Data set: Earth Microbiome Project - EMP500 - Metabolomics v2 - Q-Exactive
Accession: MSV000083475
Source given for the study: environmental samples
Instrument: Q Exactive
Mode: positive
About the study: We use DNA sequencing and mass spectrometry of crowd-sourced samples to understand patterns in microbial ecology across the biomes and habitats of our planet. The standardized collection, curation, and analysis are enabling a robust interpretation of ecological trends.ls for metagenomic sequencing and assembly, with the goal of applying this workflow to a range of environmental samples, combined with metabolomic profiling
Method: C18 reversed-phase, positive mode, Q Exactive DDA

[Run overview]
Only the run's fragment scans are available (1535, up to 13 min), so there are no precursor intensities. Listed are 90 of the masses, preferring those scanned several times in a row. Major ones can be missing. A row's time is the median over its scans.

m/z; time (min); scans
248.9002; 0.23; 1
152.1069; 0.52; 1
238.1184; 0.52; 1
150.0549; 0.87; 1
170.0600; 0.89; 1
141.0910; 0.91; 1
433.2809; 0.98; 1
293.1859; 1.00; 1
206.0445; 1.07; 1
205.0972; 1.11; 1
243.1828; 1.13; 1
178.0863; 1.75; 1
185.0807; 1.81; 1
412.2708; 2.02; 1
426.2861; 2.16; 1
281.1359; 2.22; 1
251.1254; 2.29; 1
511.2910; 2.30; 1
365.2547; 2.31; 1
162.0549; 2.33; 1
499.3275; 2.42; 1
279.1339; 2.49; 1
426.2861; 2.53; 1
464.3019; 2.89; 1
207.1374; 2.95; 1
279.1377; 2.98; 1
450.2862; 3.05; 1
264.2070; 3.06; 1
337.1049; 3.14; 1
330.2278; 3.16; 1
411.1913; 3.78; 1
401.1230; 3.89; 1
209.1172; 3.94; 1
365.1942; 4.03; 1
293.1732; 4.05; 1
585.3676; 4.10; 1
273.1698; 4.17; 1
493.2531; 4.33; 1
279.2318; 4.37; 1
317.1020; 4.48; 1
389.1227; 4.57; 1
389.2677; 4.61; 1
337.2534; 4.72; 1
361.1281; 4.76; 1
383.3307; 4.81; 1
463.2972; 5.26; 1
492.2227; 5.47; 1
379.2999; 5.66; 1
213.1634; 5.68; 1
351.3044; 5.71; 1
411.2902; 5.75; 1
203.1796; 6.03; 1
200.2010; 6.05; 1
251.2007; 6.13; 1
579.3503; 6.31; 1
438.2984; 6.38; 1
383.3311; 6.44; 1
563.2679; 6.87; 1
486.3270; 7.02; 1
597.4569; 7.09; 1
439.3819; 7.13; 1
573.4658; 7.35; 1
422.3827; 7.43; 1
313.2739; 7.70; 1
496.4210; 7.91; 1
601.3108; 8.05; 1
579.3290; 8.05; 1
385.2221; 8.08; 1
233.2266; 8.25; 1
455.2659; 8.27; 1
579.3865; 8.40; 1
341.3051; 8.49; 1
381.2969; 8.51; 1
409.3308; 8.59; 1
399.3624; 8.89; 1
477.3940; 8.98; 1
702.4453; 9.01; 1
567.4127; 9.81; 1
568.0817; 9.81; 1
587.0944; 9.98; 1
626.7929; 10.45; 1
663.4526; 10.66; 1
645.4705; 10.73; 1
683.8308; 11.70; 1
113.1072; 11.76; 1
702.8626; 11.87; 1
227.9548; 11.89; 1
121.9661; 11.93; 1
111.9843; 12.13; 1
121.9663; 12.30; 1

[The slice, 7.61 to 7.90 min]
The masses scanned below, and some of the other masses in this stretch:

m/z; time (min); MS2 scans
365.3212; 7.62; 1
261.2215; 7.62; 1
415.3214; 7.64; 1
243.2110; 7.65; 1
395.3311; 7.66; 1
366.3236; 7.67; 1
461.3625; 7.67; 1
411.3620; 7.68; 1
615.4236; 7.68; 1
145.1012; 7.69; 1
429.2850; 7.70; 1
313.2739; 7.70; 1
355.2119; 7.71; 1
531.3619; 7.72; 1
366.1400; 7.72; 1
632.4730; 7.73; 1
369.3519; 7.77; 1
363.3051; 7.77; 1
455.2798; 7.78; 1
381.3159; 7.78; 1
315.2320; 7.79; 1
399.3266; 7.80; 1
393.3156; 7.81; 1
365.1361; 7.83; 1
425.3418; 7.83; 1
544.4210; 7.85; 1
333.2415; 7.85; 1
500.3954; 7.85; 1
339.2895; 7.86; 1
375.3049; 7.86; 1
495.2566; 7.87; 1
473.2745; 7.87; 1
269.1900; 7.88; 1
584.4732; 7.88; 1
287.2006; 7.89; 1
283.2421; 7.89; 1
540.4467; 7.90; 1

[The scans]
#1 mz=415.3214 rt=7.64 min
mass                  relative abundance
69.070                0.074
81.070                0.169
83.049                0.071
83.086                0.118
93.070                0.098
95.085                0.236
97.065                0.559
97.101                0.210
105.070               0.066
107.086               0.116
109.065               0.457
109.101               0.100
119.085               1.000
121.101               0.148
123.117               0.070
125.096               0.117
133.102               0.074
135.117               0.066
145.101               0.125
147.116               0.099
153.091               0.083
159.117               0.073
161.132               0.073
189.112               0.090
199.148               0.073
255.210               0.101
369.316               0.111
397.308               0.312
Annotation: Composition C27H43O3+; not identified further.
Assigned peaks: 255.210 C19H27+ loss of C8H16O3 | 199.148 C15H19+ | 161.132 C12H17+ | 159.117 C12H15+ | 153.091 C9H13O2+ | 147.116 C11H15+ | 145.101 C11H13+ | 135.117 C10H15+ | 133.102 C10H13+ | 125.096 C8H13O+ | 123.117 C9H15+ | 121.101 C9H13+ | 119.085 C9H11+ | 109.101 C8H13+ | 109.065 C7H9O+ | 107.086 C8H11+ | 105.070 C8H9+ | 97.101 C7H13+ | 97.065 C6H9O+ | 95.085 C7H11+ | 93.070 C7H9+ | 83.086 C6H11+ | 83.049 C5H7O+ | 81.070 C6H9+ | 69.070 C5H9+

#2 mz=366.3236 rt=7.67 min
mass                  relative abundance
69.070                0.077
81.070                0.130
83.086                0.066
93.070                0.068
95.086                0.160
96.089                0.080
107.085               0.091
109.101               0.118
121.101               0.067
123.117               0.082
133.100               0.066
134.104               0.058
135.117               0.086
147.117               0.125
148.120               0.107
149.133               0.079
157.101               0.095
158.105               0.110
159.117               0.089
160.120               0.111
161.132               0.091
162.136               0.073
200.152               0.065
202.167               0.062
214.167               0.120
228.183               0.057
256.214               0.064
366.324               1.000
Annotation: Ion C27H41+, likely [M+H-2H2O]+ of C27H44O2; structure open. Likely class: Steroids and steroid derivatives. The selected precursor is its M+1 isotope peak.

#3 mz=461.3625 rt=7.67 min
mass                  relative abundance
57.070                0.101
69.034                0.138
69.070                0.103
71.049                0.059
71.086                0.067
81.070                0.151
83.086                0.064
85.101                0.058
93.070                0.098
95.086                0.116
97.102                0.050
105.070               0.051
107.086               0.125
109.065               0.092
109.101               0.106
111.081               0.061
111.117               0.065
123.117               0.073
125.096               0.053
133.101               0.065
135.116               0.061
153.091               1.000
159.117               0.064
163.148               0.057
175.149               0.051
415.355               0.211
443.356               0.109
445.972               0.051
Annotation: Composition C29H49O4+; not identified further.
Assigned peaks: 175.149 C13H19+ | 163.148 C12H19+ | 159.117 C12H15+ | 153.091 C9H13O2+ | 135.116 C10H15+ | 133.101 C10H13+ | 125.096 C8H13O+ | 123.117 C9H15+ | 111.117 C8H15+ | 111.081 C7H11O+ | 109.101 C8H13+ | 109.065 C7H9O+ | 107.086 C8H11+ | 105.070 C8H9+ | 97.102 C7H13+ | 95.086 C7H11+ | 93.070 C7H9+ | 85.101 C6H13+ | 83.086 C6H11+ | 81.070 C6H9+ | 71.086 C5H11+ | 71.049 C4H7O+ | 69.070 C5H9+ | 69.034 C4H5O+ | 57.070 C4H9+

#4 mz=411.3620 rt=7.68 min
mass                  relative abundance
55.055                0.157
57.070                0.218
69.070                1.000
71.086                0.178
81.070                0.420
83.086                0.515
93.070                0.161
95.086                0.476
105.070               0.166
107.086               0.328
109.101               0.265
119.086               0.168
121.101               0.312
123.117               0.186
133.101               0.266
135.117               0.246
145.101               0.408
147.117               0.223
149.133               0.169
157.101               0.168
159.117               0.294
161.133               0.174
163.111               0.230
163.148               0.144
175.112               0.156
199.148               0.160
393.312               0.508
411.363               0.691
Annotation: Composition C29H47O+; not identified further.
Assigned peaks: 411.363 C29H47O+ precursor | 199.148 C15H19+ | 175.112 C12H15O+ | 163.148 C12H19+ | 163.111 C11H15O+ | 161.133 C12H17+ | 159.117 C12H15+ | 157.101 C12H13+ | 149.133 C11H17+ | 147.117 C11H15+ | 145.101 C11H13+ | 135.117 C10H15+ | 133.101 C10H13+ | 123.117 C9H15+ | 121.101 C9H13+ | 119.086 C9H11+ | 109.101 C8H13+ | 107.086 C8H11+ | 105.070 C8H9+ | 95.086 C7H11+ | 93.070 C7H9+ | 83.086 C6H11+ | 81.070 C6H9+ | 71.086 C5H11+ | 69.070 C5H9+ | 57.070 C4H9+ | 55.055 C4H7+

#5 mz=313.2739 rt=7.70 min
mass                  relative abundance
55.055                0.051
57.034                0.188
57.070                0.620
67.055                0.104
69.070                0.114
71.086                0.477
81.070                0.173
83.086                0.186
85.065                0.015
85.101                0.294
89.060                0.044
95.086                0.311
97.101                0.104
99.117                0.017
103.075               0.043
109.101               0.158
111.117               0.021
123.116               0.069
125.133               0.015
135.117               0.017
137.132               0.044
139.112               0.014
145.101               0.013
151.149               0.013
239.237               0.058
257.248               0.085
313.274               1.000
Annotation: Composition C19H37O3+; not identified further.
Assigned peaks: 313.274 C19H37O3+ precursor | 257.248 C16H33O2+ loss of C3H4O | 239.237 C16H31O+ loss of C3H6O2 | 137.132 C10H17+ loss of C9H20O3 | 123.116 C9H15+ loss of C10H22O3 | 109.101 C8H13+ | 103.075 C5H11O2+ | 97.101 C7H13+ | 95.086 C7H11+ | 85.101 C6H13+ | 83.086 C6H11+ | 81.070 C6H9+ | 71.086 C5H11+ | 69.070 C5H9+ | 67.055 C5H7+ | 57.070 C4H9+ | 57.034 C3H5O+ | 55.055 C4H7+

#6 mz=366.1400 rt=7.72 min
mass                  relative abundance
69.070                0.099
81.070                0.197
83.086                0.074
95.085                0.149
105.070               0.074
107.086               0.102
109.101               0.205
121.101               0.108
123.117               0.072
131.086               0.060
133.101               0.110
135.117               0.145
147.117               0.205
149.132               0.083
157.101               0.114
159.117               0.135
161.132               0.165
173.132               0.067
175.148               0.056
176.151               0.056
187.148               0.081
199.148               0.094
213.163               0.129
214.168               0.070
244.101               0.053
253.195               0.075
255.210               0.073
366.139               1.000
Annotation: Tentative formulas, best first: C14H24NO10+, score 0.72; C18H25ClN3OS+, score 0.24. Under C14H24NO10+: assigned ions: 173.132 C13H17+, 161.132 C12H17+, 159.117 C12H15+, 157.101 C12H13+, 149.132 C11H17+, 147.117 C11H15+, 135.117 C10H15+, 133.101 C10H13+, 131.086 C10H11+, 123.117 C9H15+, 121.101 C9H13+, 109.101 C8H13+, 107.086 C8H11+, 105.070 C8H9+, 95.085 C7H11+, 83.086 C6H11+, 81.070 C6H9+, 69.070 C5H9+.

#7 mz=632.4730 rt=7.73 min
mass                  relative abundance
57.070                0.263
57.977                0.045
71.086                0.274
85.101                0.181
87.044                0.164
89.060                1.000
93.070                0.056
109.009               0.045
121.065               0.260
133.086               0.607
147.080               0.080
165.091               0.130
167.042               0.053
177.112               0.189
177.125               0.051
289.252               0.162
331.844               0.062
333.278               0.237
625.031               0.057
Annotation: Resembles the [M+NH4]+ spectrum of Nonoxynol-9 (CCCCCCCCCc1ccc(OCCOCCOCCOCCOCCOCCOCCOCCOCCO)cc1, m/z 634.4525); the precursor differs by +CH2 -O. Likely C34H62O9, observed as [M+NH4]+. The link is tentative.
Assigned peaks: 333.278 C22H37O2+ | 289.252 C20H33O+ | 165.091 C10H13O2+ | 147.080 C10H11O+ | 121.065 C8H9O+ | 93.070 C7H9+ | 87.044 C4H7O2+ | 85.101 C6H13+ | 71.086 C5H11+ | 57.070 C4H9+

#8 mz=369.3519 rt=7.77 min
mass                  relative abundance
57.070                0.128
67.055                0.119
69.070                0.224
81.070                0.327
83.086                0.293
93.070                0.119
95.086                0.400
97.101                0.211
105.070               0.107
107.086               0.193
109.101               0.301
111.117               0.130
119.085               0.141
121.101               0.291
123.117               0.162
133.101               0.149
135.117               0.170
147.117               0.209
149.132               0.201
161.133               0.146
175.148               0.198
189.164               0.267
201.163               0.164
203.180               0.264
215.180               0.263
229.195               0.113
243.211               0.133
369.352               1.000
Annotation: Composition C27H45+; not identified further.
Assigned peaks: 369.352 C27H45+ precursor | 243.211 C18H27+ loss of C9H18 | 229.195 C17H25+ loss of C10H20 | 215.180 C16H23+ loss of C11H22 | 203.180 C15H23+ loss of C12H22 | 201.163 C15H21+ loss of C12H24 | 189.164 C14H21+ loss of C13H24 | 175.148 C13H19+ loss of C14H26 | 161.133 C12H17+ | 149.132 C11H17+ | 147.117 C11H15+ | 135.117 C10H15+ | 133.101 C10H13+ | 123.117 C9H15+ | 121.101 C9H13+ | 119.085 C9H11+ | 111.117 C8H15+ | 109.101 C8H13+ | 107.086 C8H11+ | 105.070 C8H9+ | 97.101 C7H13+ | 95.086 C7H11+ | 93.070 C7H9+ | 83.086 C6H11+ | 81.070 C6H9+ | 69.070 C5H9+ | 67.055 C5H7+ | 57.070 C4H9+

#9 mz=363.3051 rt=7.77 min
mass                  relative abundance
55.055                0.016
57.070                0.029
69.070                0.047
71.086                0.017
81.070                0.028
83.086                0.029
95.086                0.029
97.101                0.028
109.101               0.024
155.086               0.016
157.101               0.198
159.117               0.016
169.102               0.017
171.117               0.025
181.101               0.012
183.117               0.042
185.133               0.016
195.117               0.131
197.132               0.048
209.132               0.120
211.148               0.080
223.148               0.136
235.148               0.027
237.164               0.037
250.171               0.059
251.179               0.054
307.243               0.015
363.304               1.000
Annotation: Composition C27H39+; not identified further.
Assigned peaks: 363.304 C27H39+ precursor | 251.179 C19H23+ loss of C8H16 | 250.171 C19H22+• | 237.164 C18H21+ loss of C9H18 | 235.148 C18H19+ loss of C9H20 | 223.148 C17H19+ loss of C10H20 | 211.148 C16H19+ loss of C11H20 | 209.132 C16H17+ loss of C11H22 | 197.132 C15H17+ loss of C12H22 | 195.117 C15H15+ loss of C12H24 | 185.133 C14H17+ loss of C13H22 | 183.117 C14H15+ loss of C13H24 | 181.101 C14H13+ loss of C13H26 | 171.117 C13H15+ loss of C14H24 | 169.102 C13H13+ loss of C14H26 | 159.117 C12H15+ | 157.101 C12H13+ | 155.086 C12H11+ | 109.101 C8H13+ | 97.101 C7H13+ | 95.086 C7H11+ | 83.086 C6H11+ | 81.070 C6H9+ | 71.086 C5H11+ | 69.070 C5H9+ | 57.070 C4H9+ | 55.055 C4H7+

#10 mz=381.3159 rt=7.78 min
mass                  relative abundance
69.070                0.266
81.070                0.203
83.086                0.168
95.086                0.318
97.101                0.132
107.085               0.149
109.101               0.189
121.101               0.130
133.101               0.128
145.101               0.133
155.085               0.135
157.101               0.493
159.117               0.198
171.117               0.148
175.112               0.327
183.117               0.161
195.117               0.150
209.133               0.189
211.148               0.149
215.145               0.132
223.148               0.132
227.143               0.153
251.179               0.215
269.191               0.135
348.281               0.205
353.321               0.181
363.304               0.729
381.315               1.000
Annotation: Composition C27H41O+; not identified further. Likely class: Steroids and steroid derivatives.
Assigned peaks: 381.315 C27H41O+ precursor | 363.304 C27H39+ loss of H2O | 353.321 C26H41+ loss of CO | 348.281 C26H36+• | 251.179 C19H23+ loss of C8H18O | 227.143 C16H19O+ loss of C11H22 | 223.148 C17H19+ loss of C10H22O | 211.148 C16H19+ loss of C11H22O | 209.133 C16H17+ loss of C11H24O | 195.117 C15H15+ loss of C12H26O | 183.117 C14H15+ loss of C13H26O | 175.112 C12H15O+ | 171.117 C13H15+ | 159.117 C12H15+ | 157.101 C12H13+ | 155.085 C12H11+ | 145.101 C11H13+ | 133.101 C10H13+ | 121.101 C9H13+ | 109.101 C8H13+ | 107.085 C8H11+ | 97.101 C7H13+ | 95.086 C7H11+ | 83.086 C6H11+ | 81.070 C6H9+ | 69.070 C5H9+

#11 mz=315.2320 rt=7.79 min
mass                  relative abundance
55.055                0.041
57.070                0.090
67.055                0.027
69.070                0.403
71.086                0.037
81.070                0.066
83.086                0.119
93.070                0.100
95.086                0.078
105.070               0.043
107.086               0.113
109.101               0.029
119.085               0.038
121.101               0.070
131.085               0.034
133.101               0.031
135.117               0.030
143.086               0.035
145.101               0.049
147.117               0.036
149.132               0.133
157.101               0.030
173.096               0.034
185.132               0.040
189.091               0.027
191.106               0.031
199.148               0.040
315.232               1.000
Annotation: Composition C21H31O2+; not identified further.
Assigned peaks: 315.232 C21H31O2+ precursor | 199.148 C15H19+ loss of C6H12O2 | 191.106 C12H15O2+ loss of C9H16 | 189.091 C12H13O2+ loss of C9H18 | 185.132 C14H17+ loss of C7H14O2 | 173.096 C12H13O+ loss of C9H18O | 157.101 C12H13+ loss of C9H18O2 | 149.132 C11H17+ loss of C10H14O2 | 147.117 C11H15+ loss of C10H16O2 | 145.101 C11H13+ loss of C10H18O2 | 143.086 C11H11+ loss of C10H20O2 | 135.117 C10H15+ loss of C11H16O2 | 133.101 C10H13+ loss of C11H18O2 | 131.085 C10H11+ loss of C11H20O2 | 121.101 C9H13+ loss of C12H18O2 | 119.085 C9H11+ loss of C12H20O2 | 109.101 C8H13+ | 107.086 C8H11+ | 105.070 C8H9+ | 95.086 C7H11+ | 93.070 C7H9+ | 83.086 C6H11+ | 81.070 C6H9+ | 71.086 C5H11+ | 69.070 C5H9+ | 67.055 C5H7+ | 57.070 C4H9+ | 55.055 C4H7+

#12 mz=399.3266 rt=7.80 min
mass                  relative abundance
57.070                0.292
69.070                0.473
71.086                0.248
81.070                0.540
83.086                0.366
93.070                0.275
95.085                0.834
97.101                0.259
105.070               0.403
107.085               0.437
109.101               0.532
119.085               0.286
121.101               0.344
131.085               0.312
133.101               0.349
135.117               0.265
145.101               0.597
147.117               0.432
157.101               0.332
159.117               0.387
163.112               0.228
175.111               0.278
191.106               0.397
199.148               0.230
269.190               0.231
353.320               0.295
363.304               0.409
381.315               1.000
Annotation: Composition C27H43O2+; not identified further. Likely class: Steroids and steroid derivatives.
Assigned peaks: 381.315 C27H41O+ loss of H2O | 363.304 C27H39+ loss of 2 H2O | 353.320 C26H41+ loss of CH2O2 | 269.190 C19H25O+ loss of C8H18O | 199.148 C15H19+ | 191.106 C12H15O2+ | 175.111 C12H15O+ | 163.112 C11H15O+ | 159.117 C12H15+ | 157.101 C12H13+ | 147.117 C11H15+ | 145.101 C11H13+ | 135.117 C10H15+ | 133.101 C10H13+ | 131.085 C10H11+ | 121.101 C9H13+ | 119.085 C9H11+ | 109.101 C8H13+ | 107.085 C8H11+ | 105.070 C8H9+ | 97.101 C7H13+ | 95.085 C7H11+ | 93.070 C7H9+ | 83.086 C6H11+ | 81.070 C6H9+ | 71.086 C5H11+ | 69.070 C5H9+ | 57.070 C4H9+

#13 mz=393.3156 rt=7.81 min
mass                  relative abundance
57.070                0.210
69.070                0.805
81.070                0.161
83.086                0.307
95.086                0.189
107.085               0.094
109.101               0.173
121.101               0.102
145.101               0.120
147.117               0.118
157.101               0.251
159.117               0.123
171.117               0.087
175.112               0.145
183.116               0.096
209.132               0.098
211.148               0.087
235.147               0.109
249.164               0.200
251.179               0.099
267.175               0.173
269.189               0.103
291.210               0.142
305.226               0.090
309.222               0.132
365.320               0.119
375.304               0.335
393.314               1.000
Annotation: Composition C28H41O+; not identified further.
Assigned peaks: 393.314 C28H41O+ precursor | 375.304 C28H39+ loss of H2O | 365.320 C27H41+ loss of CO | 309.222 C22H29O+ loss of C6H12 | 305.226 C23H29+ loss of C5H12O | 291.210 C22H27+ loss of C6H14O | 269.189 C19H25O+ loss of C9H16 | 267.175 C19H23O+ loss of C9H18 | 251.179 C19H23+ loss of C9H18O | 249.164 C19H21+ loss of C9H20O | 235.147 C18H19+ loss of C10H22O | 211.148 C16H19+ loss of C12H22O | 209.132 C16H17+ loss of C12H24O | 183.116 C14H15+ | 175.112 C12H15O+ | 171.117 C13H15+ | 159.117 C12H15+ | 157.101 C12H13+ | 147.117 C11H15+ | 145.101 C11H13+ | 121.101 C9H13+ | 109.101 C8H13+ | 107.085 C8H11+ | 95.086 C7H11+ | 83.086 C6H11+ | 81.070 C6H9+ | 69.070 C5H9+ | 57.070 C4H9+

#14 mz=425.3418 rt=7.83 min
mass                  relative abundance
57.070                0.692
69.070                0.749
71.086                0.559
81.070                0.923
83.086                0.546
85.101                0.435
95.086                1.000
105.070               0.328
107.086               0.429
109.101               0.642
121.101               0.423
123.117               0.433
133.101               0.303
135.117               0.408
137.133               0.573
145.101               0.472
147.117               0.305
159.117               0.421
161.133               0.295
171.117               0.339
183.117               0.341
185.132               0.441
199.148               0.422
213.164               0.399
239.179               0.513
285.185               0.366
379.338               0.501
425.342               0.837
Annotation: Composition C29H45O2+; not identified further. Likely class: Steroids and steroid derivatives.
Assigned peaks: 425.342 C29H45O2+ precursor | 285.185 C19H25O2+ loss of C10H20 | 239.179 C18H23+ loss of C11H22O2 | 213.164 C16H21+ | 199.148 C15H19+ | 185.132 C14H17+ | 183.117 C14H15+ | 171.117 C13H15+ | 161.133 C12H17+ | 159.117 C12H15+ | 147.117 C11H15+ | 145.101 C11H13+ | 137.133 C10H17+ | 135.117 C10H15+ | 133.101 C10H13+ | 123.117 C9H15+ | 121.101 C9H13+ | 109.101 C8H13+ | 107.086 C8H11+ | 105.070 C8H9+ | 95.086 C7H11+ | 85.101 C6H13+ | 83.086 C6H11+ | 81.070 C6H9+ | 71.086 C5H11+ | 69.070 C5H9+ | 57.070 C4H9+

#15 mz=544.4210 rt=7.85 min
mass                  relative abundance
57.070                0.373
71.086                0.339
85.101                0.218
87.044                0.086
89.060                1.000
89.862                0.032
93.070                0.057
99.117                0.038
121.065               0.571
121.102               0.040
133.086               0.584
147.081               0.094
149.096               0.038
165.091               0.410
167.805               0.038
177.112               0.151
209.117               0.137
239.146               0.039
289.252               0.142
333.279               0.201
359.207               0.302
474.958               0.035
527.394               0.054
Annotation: Composition C30H58NO7+; not identified further.
Assigned peaks: 527.394 C30H55O7+ loss of NH3 | 359.207 C18H31O7+ loss of C12H27N | 289.252 C20H33O+ | 209.117 C12H17O3+ | 165.091 C10H13O2+ | 147.081 C10H11O+ | 121.102 C9H13+ | 121.065 C8H9O+ | 93.070 C7H9+ | 87.044 C4H7O2+ | 85.101 C6H13+ | 71.086 C5H11+ | 57.070 C4H9+

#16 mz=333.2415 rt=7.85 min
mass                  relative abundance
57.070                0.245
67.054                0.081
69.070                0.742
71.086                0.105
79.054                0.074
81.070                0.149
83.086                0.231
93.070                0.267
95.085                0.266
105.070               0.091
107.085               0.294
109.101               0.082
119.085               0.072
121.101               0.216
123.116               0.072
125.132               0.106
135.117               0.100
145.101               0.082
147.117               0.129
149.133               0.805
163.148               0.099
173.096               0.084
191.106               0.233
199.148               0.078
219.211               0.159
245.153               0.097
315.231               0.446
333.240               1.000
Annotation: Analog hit: FA 18:4 | [M+H]+ | delta +56.0262 | +C3H4O. That gives C21H32O3 ([M+H]+). The formula is firmer than the structure.
Assigned peaks: 333.240 C21H33O3+ precursor | 315.231 C21H31O2+ loss of H2O | 199.148 C15H19+ loss of C6H14O3 | 191.106 C12H15O2+ loss of C9H18O | 163.148 C12H19+ loss of C9H14O3 | 149.133 C11H17+ loss of C10H16O3 | 147.117 C11H15+ loss of C10H18O3 | 145.101 C11H13+ loss of C10H20O3 | 135.117 C10H15+ loss of C11H18O3 | 123.116 C9H15+ | 121.101 C9H13+ | 119.085 C9H11+ | 109.101 C8H13+ | 107.085 C8H11+ | 105.070 C8H9+ | 95.085 C7H11+ | 93.070 C7H9+ | 83.086 C6H11+ | 81.070 C6H9+ | 79.054 C6H7+ | 71.086 C5H11+ | 69.070 C5H9+ | 67.054 C5H7+ | 57.070 C4H9+

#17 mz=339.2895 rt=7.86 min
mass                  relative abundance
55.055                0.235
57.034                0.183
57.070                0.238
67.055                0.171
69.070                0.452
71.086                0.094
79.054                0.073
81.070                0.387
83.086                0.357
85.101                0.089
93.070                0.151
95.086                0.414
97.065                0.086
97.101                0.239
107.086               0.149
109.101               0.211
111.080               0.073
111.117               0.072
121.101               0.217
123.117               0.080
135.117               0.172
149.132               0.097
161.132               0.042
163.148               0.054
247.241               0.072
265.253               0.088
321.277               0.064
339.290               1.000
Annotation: Ion C21H39O3+, likely [M+H-H2O]+ of C21H40O4; structure open.
Assigned peaks: 339.290 C21H39O3+ precursor | 265.253 C18H33O+ loss of C3H6O2 | 247.241 C18H31+ loss of C3H8O3 | 163.148 C12H19+ loss of C9H20O3 | 161.132 C12H17+ | 149.132 C11H17+ loss of C10H22O3 | 135.117 C10H15+ | 123.117 C9H15+ | 121.101 C9H13+ | 111.117 C8H15+ | 111.080 C7H11O+ | 109.101 C8H13+ | 107.086 C8H11+ | 97.101 C7H13+ | 97.065 C6H9O+ | 95.086 C7H11+ | 93.070 C7H9+ | 85.101 C6H13+ | 83.086 C6H11+ | 81.070 C6H9+ | 79.054 C6H7+ | 71.086 C5H11+ | 69.070 C5H9+ | 67.055 C5H7+ | 57.070 C4H9+ | 57.034 C3H5O+ | 55.055 C4H7+

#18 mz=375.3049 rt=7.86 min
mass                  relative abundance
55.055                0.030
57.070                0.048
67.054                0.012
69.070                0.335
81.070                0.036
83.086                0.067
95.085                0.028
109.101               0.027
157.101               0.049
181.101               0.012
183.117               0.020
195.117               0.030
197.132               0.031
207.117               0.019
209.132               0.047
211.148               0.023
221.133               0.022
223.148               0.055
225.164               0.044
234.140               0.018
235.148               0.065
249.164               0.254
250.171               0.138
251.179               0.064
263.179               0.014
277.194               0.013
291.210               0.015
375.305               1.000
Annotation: Composition C28H39+; not identified further.
Assigned peaks: 375.305 C28H39+ precursor | 291.210 C22H27+ loss of C6H12 | 263.179 C20H23+ loss of C8H16 | 251.179 C19H23+ loss of C9H16 | 250.171 C19H22+• | 249.164 C19H21+ loss of C9H18 | 235.148 C18H19+ loss of C10H20 | 225.164 C17H21+ loss of C11H18 | 223.148 C17H19+ loss of C11H20 | 221.133 C17H17+ loss of C11H22 | 211.148 C16H19+ loss of C12H20 | 209.132 C16H17+ loss of C12H22 | 207.117 C16H15+ loss of C12H24 | 197.132 C15H17+ loss of C13H22 | 195.117 C15H15+ loss of C13H24 | 183.117 C14H15+ loss of C14H24 | 157.101 C12H13+ | 109.101 C8H13+ | 95.085 C7H11+ | 83.086 C6H11+ | 81.070 C6H9+ | 69.070 C5H9+ | 57.070 C4H9+ | 55.055 C4H7+

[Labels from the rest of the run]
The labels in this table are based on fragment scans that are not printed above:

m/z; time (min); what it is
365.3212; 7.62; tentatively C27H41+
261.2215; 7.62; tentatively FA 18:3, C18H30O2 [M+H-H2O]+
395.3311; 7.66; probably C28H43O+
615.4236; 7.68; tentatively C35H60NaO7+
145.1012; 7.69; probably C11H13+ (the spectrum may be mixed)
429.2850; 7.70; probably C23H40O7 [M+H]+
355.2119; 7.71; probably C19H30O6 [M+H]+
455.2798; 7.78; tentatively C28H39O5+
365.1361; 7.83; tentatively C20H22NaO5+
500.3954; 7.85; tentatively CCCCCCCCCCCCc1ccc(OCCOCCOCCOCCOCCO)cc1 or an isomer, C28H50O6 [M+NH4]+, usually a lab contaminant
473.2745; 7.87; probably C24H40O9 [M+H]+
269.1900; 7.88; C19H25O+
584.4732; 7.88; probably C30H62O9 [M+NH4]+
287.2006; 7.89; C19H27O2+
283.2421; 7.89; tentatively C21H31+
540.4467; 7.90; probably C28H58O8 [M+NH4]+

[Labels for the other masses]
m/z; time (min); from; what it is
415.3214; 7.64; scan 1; C27H43O3+
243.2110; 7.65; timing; probably [M+H-2H2O]+ of the molecule that gives 261.2215 (tentatively FA 18:3)
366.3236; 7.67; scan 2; perhaps an isotope peak of C27H41+
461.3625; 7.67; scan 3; C29H49O4+
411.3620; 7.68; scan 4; C29H47O+
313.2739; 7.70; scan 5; C19H37O3+
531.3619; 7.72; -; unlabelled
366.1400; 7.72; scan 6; unlabelled
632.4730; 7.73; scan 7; probably C34H62O9 [M+NH4]+
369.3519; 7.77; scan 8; C27H45+
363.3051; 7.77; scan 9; C27H39+
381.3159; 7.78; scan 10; C27H41O+
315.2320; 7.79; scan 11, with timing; probably [M+H-H2O]+ of the molecule that gives 333.2415 (C21H32O3)
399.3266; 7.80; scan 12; C27H43O2+
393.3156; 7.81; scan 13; C28H41O+
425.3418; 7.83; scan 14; C29H45O2+
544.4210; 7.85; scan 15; C30H58NO7+
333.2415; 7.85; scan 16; probably C21H32O3 [M+H]+
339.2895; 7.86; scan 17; probably C21H40O4 [M+H-H2O]+
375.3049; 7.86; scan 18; C28H39+
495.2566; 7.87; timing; probably [M+Na]+ of the molecule that gives 473.2745 (C24H40O9)

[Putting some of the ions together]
- At 7.62 min, 2 masses probably come from one molecule, tentatively FA 18:3 (C18H30O2): 261.2215 [M+H-H2O]+ and 243.2110 [M+H-2H2O]+.
- At 7.85 min, 2 masses probably come from one molecule, C21H32O3: 333.2415 [M+H]+ and 315.2320 [M+H-H2O]+.
- At 7.87 min, 2 masses probably come from one molecule, C24H40O9: 473.2745 [M+H]+ and 495.2566 [M+Na]+.